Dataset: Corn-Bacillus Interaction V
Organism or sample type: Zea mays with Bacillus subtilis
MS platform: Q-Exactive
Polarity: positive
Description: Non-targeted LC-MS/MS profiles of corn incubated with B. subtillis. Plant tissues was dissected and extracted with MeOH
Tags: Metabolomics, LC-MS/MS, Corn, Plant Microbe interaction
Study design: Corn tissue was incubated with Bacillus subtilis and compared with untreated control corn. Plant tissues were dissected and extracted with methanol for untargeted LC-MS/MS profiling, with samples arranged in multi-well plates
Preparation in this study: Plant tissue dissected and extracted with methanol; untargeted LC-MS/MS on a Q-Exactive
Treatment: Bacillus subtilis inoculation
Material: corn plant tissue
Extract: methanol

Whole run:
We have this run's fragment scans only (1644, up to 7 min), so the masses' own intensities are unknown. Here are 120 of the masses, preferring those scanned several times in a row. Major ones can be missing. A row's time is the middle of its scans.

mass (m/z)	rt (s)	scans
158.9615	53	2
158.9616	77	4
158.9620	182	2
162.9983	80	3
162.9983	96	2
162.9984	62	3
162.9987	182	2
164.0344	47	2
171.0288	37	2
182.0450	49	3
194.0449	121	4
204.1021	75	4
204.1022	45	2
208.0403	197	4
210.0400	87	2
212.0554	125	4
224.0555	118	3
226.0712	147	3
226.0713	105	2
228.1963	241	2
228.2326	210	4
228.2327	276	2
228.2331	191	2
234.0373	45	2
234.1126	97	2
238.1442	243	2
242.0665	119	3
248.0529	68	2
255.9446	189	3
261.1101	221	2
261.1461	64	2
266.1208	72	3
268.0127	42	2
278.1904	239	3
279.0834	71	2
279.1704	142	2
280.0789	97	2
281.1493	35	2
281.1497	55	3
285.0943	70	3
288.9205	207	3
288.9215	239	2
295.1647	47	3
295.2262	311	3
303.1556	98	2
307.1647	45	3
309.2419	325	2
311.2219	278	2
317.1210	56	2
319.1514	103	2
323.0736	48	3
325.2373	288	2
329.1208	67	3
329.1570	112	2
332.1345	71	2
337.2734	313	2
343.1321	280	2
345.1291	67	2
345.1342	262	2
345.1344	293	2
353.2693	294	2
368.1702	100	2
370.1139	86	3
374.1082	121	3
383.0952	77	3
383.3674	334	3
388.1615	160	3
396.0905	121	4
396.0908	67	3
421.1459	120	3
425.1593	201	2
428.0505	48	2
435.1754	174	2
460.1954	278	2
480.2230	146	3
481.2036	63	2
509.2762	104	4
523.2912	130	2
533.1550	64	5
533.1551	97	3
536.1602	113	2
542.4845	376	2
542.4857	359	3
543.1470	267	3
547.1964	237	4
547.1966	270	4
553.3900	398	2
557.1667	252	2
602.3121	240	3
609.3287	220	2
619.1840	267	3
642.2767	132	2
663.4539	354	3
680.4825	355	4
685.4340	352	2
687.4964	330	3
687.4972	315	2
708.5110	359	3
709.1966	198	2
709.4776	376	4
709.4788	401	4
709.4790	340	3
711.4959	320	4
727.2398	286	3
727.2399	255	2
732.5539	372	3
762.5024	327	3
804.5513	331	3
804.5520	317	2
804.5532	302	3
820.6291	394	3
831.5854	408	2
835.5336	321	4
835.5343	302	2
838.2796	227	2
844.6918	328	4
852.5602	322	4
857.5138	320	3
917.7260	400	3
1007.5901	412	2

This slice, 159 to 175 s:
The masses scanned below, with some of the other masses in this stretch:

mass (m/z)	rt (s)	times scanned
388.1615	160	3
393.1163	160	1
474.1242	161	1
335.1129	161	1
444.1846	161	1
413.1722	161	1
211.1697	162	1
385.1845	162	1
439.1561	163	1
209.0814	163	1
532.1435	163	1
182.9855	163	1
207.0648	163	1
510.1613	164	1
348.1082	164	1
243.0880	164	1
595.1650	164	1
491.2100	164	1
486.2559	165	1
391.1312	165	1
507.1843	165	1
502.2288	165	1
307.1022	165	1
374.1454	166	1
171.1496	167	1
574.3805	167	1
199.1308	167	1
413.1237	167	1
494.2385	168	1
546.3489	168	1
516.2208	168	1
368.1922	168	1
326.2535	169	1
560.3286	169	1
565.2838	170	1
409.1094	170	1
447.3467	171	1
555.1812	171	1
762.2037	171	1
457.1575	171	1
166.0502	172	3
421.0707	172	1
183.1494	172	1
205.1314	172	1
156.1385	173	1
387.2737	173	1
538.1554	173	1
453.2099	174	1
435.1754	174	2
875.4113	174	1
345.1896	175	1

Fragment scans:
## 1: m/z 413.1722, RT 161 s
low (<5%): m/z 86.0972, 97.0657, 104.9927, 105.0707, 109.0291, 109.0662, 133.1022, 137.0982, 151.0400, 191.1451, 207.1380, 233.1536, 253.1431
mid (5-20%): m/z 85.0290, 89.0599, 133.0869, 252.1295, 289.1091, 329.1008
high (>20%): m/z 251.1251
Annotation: Low-mass fragments fit 133.0869 C6H13O3+, 89.0599 C4H9O2+, 85.0290 C4H5O2+.

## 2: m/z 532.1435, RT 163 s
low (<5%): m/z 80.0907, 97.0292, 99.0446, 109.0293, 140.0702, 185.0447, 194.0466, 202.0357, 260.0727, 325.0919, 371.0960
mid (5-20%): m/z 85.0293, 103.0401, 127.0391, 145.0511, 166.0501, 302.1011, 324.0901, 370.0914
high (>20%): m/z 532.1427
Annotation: Ion formula probably C23H27NNaO12+. Another ion of the same compound would help confirm this. Estimated probability 0.69.
Annotated peaks: 85.0293: C4H5O2+ | 97.0292: C5H5O2+ | 99.0446: C5H7O2+ | 109.0293: C6H5O2+ | 127.0391: C6H7O3+ | 140.0702: C7H10NO2+ | 166.0501: C8H8NO3+ | 185.0447: C8H9O5+ | 202.0357: C7H8NO6+ | 260.0727: C8H15NNaO7+ | 324.0901: C9H19NNaO10+ | 532.1427: precursor

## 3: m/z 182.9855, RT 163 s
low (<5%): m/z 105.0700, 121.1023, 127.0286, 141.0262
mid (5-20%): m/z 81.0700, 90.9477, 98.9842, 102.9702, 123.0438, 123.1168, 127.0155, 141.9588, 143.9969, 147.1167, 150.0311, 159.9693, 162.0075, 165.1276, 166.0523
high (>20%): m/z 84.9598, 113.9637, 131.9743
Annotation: Reads as inorganic or metal-containing ion. Estimated probability 0.80.

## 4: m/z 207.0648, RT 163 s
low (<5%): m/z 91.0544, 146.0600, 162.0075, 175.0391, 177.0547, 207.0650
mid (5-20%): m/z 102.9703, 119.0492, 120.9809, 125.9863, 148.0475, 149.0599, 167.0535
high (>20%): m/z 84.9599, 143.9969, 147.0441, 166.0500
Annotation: Reads as calcium adduct ion (CaC5H15N2O4+). Estimated probability 0.87.

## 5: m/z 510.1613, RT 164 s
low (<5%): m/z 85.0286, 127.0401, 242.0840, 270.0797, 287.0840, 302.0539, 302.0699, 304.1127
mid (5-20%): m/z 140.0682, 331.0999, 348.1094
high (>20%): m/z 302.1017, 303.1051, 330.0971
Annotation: C23H28NO12+; most likely C23H27NO12 as [M+H]+. No structure assigned. Estimated probability 0.71.
Annotated peaks: 85.0286: C4H5O2+ | 302.1017: C16H16NO5+ | 330.0971: C17H16NO6+ | 348.1094: C17H18NO7+

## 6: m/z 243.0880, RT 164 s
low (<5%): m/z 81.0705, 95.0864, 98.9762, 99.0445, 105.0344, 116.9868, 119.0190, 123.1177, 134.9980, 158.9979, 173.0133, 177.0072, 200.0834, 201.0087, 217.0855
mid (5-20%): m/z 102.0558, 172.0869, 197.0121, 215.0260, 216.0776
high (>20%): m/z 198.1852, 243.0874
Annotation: The ion is C12H11N4O2+.

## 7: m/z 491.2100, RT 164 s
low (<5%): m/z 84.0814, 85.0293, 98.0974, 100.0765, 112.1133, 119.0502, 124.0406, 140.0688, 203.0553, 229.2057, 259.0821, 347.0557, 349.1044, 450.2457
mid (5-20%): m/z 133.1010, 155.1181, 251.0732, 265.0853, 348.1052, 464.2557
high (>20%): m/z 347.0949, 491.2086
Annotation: Tentatively Nonioside C, CCCCCCCC(=O)OC1OC(COC2OC(CO)C(O)C(O)C2O)C(O)C(O)C1O or a related isomer (C20H36O12, [M+Na]+). Estimated probability 0.52. Class: Fatty Acyls.
Annotated peaks: 133.1010: C10H13+ | 203.0553: C8H11O6+ | 251.0732: C7H16NaO8+ | 259.0821: C11H15O7+ | 265.0853: C17H13O3+ | 347.0949: C12H20NaO10+ | 491.2086: precursor

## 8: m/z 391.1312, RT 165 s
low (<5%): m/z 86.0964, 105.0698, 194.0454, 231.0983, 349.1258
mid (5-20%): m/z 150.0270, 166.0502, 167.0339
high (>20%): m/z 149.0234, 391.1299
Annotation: Formula candidates: C19H23N2O5S+, score 0.15.

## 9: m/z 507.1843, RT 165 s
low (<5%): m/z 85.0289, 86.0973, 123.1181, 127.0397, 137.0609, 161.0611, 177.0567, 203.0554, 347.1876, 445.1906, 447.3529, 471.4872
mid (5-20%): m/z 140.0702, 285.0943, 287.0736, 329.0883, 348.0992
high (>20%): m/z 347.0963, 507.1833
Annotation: Comes out with scan 7, and the two masses fit one molecule, C20H36O12, as [M+Na]+ there and [M+K]+ here. That would make the ion C20H36KO12+.

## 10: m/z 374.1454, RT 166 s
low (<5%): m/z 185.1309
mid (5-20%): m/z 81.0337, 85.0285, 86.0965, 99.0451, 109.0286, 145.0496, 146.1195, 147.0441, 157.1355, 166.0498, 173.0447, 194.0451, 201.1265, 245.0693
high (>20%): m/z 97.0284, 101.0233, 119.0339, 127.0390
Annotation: C16H24NO9+; most likely C16H20O9 as [M+NH4]+. No structure assigned. Estimated probability 0.89.
Ranked candidates for C16H20O9 [M+NH4]+: 16% COC(=O)CC(=O)OCC1OC(Oc2ccccc2)C(O)C(O)C1O (in silico) | 84% other
Annotated peaks: 81.0337: C5H5O+ | 85.0285: C4H5O2+ | 97.0284: C5H5O2+ | 99.0451: C5H7O2+ | 101.0233: C4H5O3+ | 109.0286: C6H5O2+ | 119.0339: C4H7O4+ | 127.0390: C6H7O3+ | 145.0496: C6H9O4+ | 147.0441: C9H7O2+ | 166.0498: C8H8NO3+ | 173.0447: C7H9O5+ | 194.0451: C9H8NO4+ | 201.1265: C14H17O+

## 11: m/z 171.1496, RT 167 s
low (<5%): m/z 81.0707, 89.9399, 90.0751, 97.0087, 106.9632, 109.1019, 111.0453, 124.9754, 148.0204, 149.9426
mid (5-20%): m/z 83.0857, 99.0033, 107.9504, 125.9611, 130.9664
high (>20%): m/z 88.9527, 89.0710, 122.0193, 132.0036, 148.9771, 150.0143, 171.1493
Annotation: Ion formula probably C9H19N2O+. This spectrum alone may not be enough to confirm it. Some main peaks are unassigned, so the spectrum may be mixed.

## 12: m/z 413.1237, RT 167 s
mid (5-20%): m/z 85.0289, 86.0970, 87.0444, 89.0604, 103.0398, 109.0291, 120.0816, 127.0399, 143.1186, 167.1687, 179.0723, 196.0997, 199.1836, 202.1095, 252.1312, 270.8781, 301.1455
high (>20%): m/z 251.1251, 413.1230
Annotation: Low-mass fragments fit 143.1186 C7H15N2O+, 127.0399 C6H7O3+, 120.0816 C8H10N+, 109.0291 C6H5O2+, 103.0398 C4H7O3+, 89.0604 C4H9O2+, 87.0444 C4H7O2+, 86.0970 C5H12N+, 85.0289 C4H5O2+. Formula candidates: C15H21N6O6S+, score 0.21.

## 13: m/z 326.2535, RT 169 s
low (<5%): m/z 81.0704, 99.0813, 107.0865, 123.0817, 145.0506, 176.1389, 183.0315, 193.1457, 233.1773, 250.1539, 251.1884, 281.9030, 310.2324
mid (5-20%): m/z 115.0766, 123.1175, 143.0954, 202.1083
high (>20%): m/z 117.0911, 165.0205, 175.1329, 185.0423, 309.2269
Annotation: Tentatively PPG (5), CC(O)COC(C)COC(C)COC(C)COC(C)CO or a related isomer (C15H32O6, [M+NH4]+). Estimated probability 0.54. Class: Organooxygen compounds.
Ranked candidates for C15H32O6 [M+NH4]+: 32% PPG (5), CC(O)COC(C)COC(C)COC(C)COC(C)CO | 22% OCCCOCCCOCCCOCCCOCCCO | 6% CC(O)COCC(C)OCC(C)OCC(C)OCC(C)O (in silico) | 4% CC(O)COC(C)COCC(C)OCC(C)OCC(C)O | 3% CC(O)COCC(C)OC(C)COCC(C)OC(C)CO | 33% other
Annotated peaks: 107.0865: C8H11+ | 117.0911: C6H13O2+ | 123.1175: C9H15+ | 175.1329: C9H19O3+ | 309.2269: C15H33O6+

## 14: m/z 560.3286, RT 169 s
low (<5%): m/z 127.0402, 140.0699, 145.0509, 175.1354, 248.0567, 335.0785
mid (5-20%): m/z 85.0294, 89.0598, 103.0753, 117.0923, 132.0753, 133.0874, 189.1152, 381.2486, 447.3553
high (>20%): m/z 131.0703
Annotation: Ion formula probably C24H50NO13+. Estimated probability 0.68.
Annotated peaks: 89.0598: C4H9O2+ | 103.0753: C5H11O2+ | 131.0703: C6H11O3+ | 248.0567: C12H10NO5+ | 381.2486: C18H37O8+

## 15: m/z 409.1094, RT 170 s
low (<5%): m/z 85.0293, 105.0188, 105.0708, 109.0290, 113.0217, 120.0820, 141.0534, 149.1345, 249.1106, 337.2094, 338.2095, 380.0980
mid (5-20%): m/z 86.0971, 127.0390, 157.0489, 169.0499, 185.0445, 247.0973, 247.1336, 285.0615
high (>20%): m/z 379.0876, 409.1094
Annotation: Low-mass fragments fit 109.0290 C6H5O2+, 105.0708 C8H9+, 105.0188 C3H5O4+, 86.0971 C5H12N+, 85.0293 C4H5O2+.

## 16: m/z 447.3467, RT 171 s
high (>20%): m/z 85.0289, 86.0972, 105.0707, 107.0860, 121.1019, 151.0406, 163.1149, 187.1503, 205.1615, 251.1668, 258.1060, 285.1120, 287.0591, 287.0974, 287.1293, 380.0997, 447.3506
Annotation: Low-mass fragments fit 121.1019 C9H13+, 107.0860 C8H11+, 105.0707 C8H9+, 86.0972 C5H12N+, 85.0289 C4H5O2+.

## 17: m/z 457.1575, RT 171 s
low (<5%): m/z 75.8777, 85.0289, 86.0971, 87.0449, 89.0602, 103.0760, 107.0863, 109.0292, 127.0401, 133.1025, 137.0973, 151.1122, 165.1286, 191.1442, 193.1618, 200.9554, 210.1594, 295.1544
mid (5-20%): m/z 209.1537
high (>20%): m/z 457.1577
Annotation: C21H26N2NaO8+; most likely C21H26N2O8 as [M+Na]+. No structure assigned. Estimated probability 0.78. Class: Benzene and substituted derivatives. Another ion of the same compound would help confirm this.
Annotated peaks: 85.0289: C4H5O2+ | 86.0971: C5H12N+ | 87.0449: C4H7O2+ | 89.0602: C4H9O2+ | 103.0760: C5H11O2+ | 107.0863: C8H11+ | 109.0292: C6H5O2+ | 127.0401: C7H6NNa+• | 151.1122: C10H15O+ | 191.1442: C13H19O+ | 209.1537: C13H21O2+ | 295.1544: C16H23O5+ | 457.1577: precursor

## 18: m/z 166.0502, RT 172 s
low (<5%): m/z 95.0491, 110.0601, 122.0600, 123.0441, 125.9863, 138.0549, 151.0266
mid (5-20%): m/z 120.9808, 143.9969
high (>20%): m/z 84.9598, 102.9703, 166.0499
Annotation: Reads as calcium adduct ion (CaC2H12N3O3+). Estimated probability 0.59.

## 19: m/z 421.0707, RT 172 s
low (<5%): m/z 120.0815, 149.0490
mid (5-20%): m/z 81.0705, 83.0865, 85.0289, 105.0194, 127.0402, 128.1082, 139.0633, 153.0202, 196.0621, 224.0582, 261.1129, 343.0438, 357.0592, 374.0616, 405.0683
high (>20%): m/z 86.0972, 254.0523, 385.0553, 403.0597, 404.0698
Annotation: Mass differences fit H2O to 403.0597. Formula candidates: C18H17N2O8S+, score 0.58. If right, neutral C18H16N2O8S, [M+H]+. Under C18H17N2O8S+: assigned ions: 403.0597 C18H15N2O7S+, 357.0592 C18H13O8+, 343.0438 C17H11O8+, 261.1129 C15H17O4+, 120.0815 C8H10N+, 85.0289 C4H5O2+, 83.0865 C6H11+, 81.0705 C6H9+.

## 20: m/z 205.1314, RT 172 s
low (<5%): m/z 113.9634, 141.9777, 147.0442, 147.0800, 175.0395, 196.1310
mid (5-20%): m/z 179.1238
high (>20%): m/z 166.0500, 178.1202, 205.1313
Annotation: Ion formula probably C10H18N2NaO+. Estimated probability 0.64.
Annotated peaks: 178.1202: C9H17NNaO+ | 205.1313: precursor

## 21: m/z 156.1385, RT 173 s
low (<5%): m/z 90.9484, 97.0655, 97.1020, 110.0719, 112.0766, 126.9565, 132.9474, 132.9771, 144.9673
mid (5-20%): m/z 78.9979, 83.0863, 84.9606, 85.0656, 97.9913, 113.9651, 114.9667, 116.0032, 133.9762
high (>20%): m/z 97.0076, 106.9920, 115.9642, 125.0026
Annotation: The ion is C9H18NO+. Possibly formed in the source. Some main peaks are unassigned, so the spectrum may be mixed.

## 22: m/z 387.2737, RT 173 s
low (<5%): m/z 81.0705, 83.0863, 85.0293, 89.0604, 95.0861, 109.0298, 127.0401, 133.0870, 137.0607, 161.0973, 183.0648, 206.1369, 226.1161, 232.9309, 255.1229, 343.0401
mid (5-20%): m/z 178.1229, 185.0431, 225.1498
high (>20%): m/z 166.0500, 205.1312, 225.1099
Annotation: The ion is C20H36N4NaO2+. This scan alone may not settle the call. Estimated probability 0.96.
Annotated peaks: 178.1229: C11H16NO+ | 205.1312: C10H18N2NaO+ | 225.1498: C14H20NNa+•

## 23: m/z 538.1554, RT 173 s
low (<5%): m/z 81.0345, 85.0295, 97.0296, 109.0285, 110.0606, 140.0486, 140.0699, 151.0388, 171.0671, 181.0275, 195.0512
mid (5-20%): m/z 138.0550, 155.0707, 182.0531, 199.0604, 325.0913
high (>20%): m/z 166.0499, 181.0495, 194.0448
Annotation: C24H28NO13+; most likely C24H27NO13 as [M+H]+. No structure assigned. Estimated probability 0.86.
Annotated peaks: 109.0285: C6H5O2+ | 138.0550: C7H8NO2+ | 151.0388: C8H7O3+ | 155.0707: C8H11O3+ | 166.0499: C8H8NO3+ | 181.0495: C9H9O4+ | 194.0448: C9H8NO4+ | 199.0604: C9H11O5+ | 325.0913: C15H17O8+

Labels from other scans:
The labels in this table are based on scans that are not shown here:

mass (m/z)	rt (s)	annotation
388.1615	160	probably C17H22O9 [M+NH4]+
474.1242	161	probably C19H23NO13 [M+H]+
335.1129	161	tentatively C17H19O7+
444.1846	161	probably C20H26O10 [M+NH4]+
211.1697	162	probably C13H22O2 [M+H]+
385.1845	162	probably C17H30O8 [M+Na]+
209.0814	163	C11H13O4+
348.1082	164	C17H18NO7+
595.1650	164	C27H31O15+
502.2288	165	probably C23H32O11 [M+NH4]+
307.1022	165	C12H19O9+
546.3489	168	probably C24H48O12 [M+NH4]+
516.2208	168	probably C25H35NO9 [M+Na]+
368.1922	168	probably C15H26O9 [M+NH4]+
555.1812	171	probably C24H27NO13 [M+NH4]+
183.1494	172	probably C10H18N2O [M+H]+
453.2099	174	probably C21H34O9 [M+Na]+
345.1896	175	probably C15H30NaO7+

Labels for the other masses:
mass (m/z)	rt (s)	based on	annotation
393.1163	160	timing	probably [M+Na]+ of the molecule that gives 388.1615 (C17H22O9)
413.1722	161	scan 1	no label
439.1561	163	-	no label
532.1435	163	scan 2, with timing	probably [M+Na]+ of the molecule that gives 510.1613 (C23H27NO12)
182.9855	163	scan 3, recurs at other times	probably an inorganic or metal-containing ion (perhaps background, or a peak's tail)
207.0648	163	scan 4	probably a calcium adduct ion
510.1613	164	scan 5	probably C23H27NO12 [M+H]+
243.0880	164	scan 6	probably C12H11N4O2+
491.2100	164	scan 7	tentatively Nonioside C or an isomer, C20H36O12 [M+Na]+
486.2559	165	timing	probably [M+NH4]+ of the molecule that gives 491.2100 (tentatively Nonioside C or an isomer)
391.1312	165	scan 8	no label
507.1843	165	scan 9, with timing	probably [M+K]+ of the molecule that gives 491.2100 (tentatively Nonioside C or an isomer)
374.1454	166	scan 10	probably C16H20O9 [M+NH4]+
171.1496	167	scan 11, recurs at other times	tentatively C9H19N2O+ (the spectrum may be mixed) (perhaps background, or a peak's tail)
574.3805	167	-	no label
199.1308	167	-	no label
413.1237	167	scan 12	no label
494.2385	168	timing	probably [M+H]+ of the molecule that gives 516.2208 (C25H35NO9)
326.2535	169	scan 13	tentatively PPG (5) or an isomer, C15H32O6 [M+NH4]+, usually a lab contaminant
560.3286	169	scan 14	tentatively C24H50NO13+
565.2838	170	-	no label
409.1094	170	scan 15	no label
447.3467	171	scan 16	no label
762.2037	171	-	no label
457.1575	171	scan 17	probably C21H26N2O8 [M+Na]+
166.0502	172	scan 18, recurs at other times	probably a calcium adduct ion (perhaps background, or a peak's tail)
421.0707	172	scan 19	no label
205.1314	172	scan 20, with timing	probably [M+Na]+ of the molecule that gives 183.1494 (C10H18N2O)
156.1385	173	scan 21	probably C9H18NO+ (the spectrum may be mixed)
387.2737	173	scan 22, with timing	probably [2M+Na]+ of the molecule that gives 183.1494 (C10H18N2O)
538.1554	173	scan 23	probably C24H27NO13 [M+H]+
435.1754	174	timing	probably [M+H]+ of the molecule that gives 457.1575 (C21H26N2O8)
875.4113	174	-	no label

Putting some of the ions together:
- At 160 s, 2 masses probably come from one molecule, C17H22O9: 388.1615 [M+NH4]+ and 393.1163 [M+Na]+.
- At 164 s, 2 masses probably come from one molecule, C23H27NO12: 510.1613 [M+H]+ and 532.1435 [M+Na]+.
- At 164 s, 3 masses probably come from one molecule, tentatively Nonioside C or an isomer (C20H36O12): 491.2100 [M+Na]+, 486.2559 [M+NH4]+ and 507.1843 [M+K]+.
- At 168 s, 2 masses probably come from one molecule, C25H35NO9: 516.2208 [M+Na]+ and 494.2385 [M+H]+.
- At 171 s, 2 masses probably come from one molecule, C21H26N2O8: 457.1575 [M+Na]+ and 435.1754 [M+H]+.
- At 172 s, 3 masses probably come from one molecule, C10H18N2O: 183.1494 [M+H]+, 205.1314 [M+Na]+ and 387.2737 [2M+Na]+.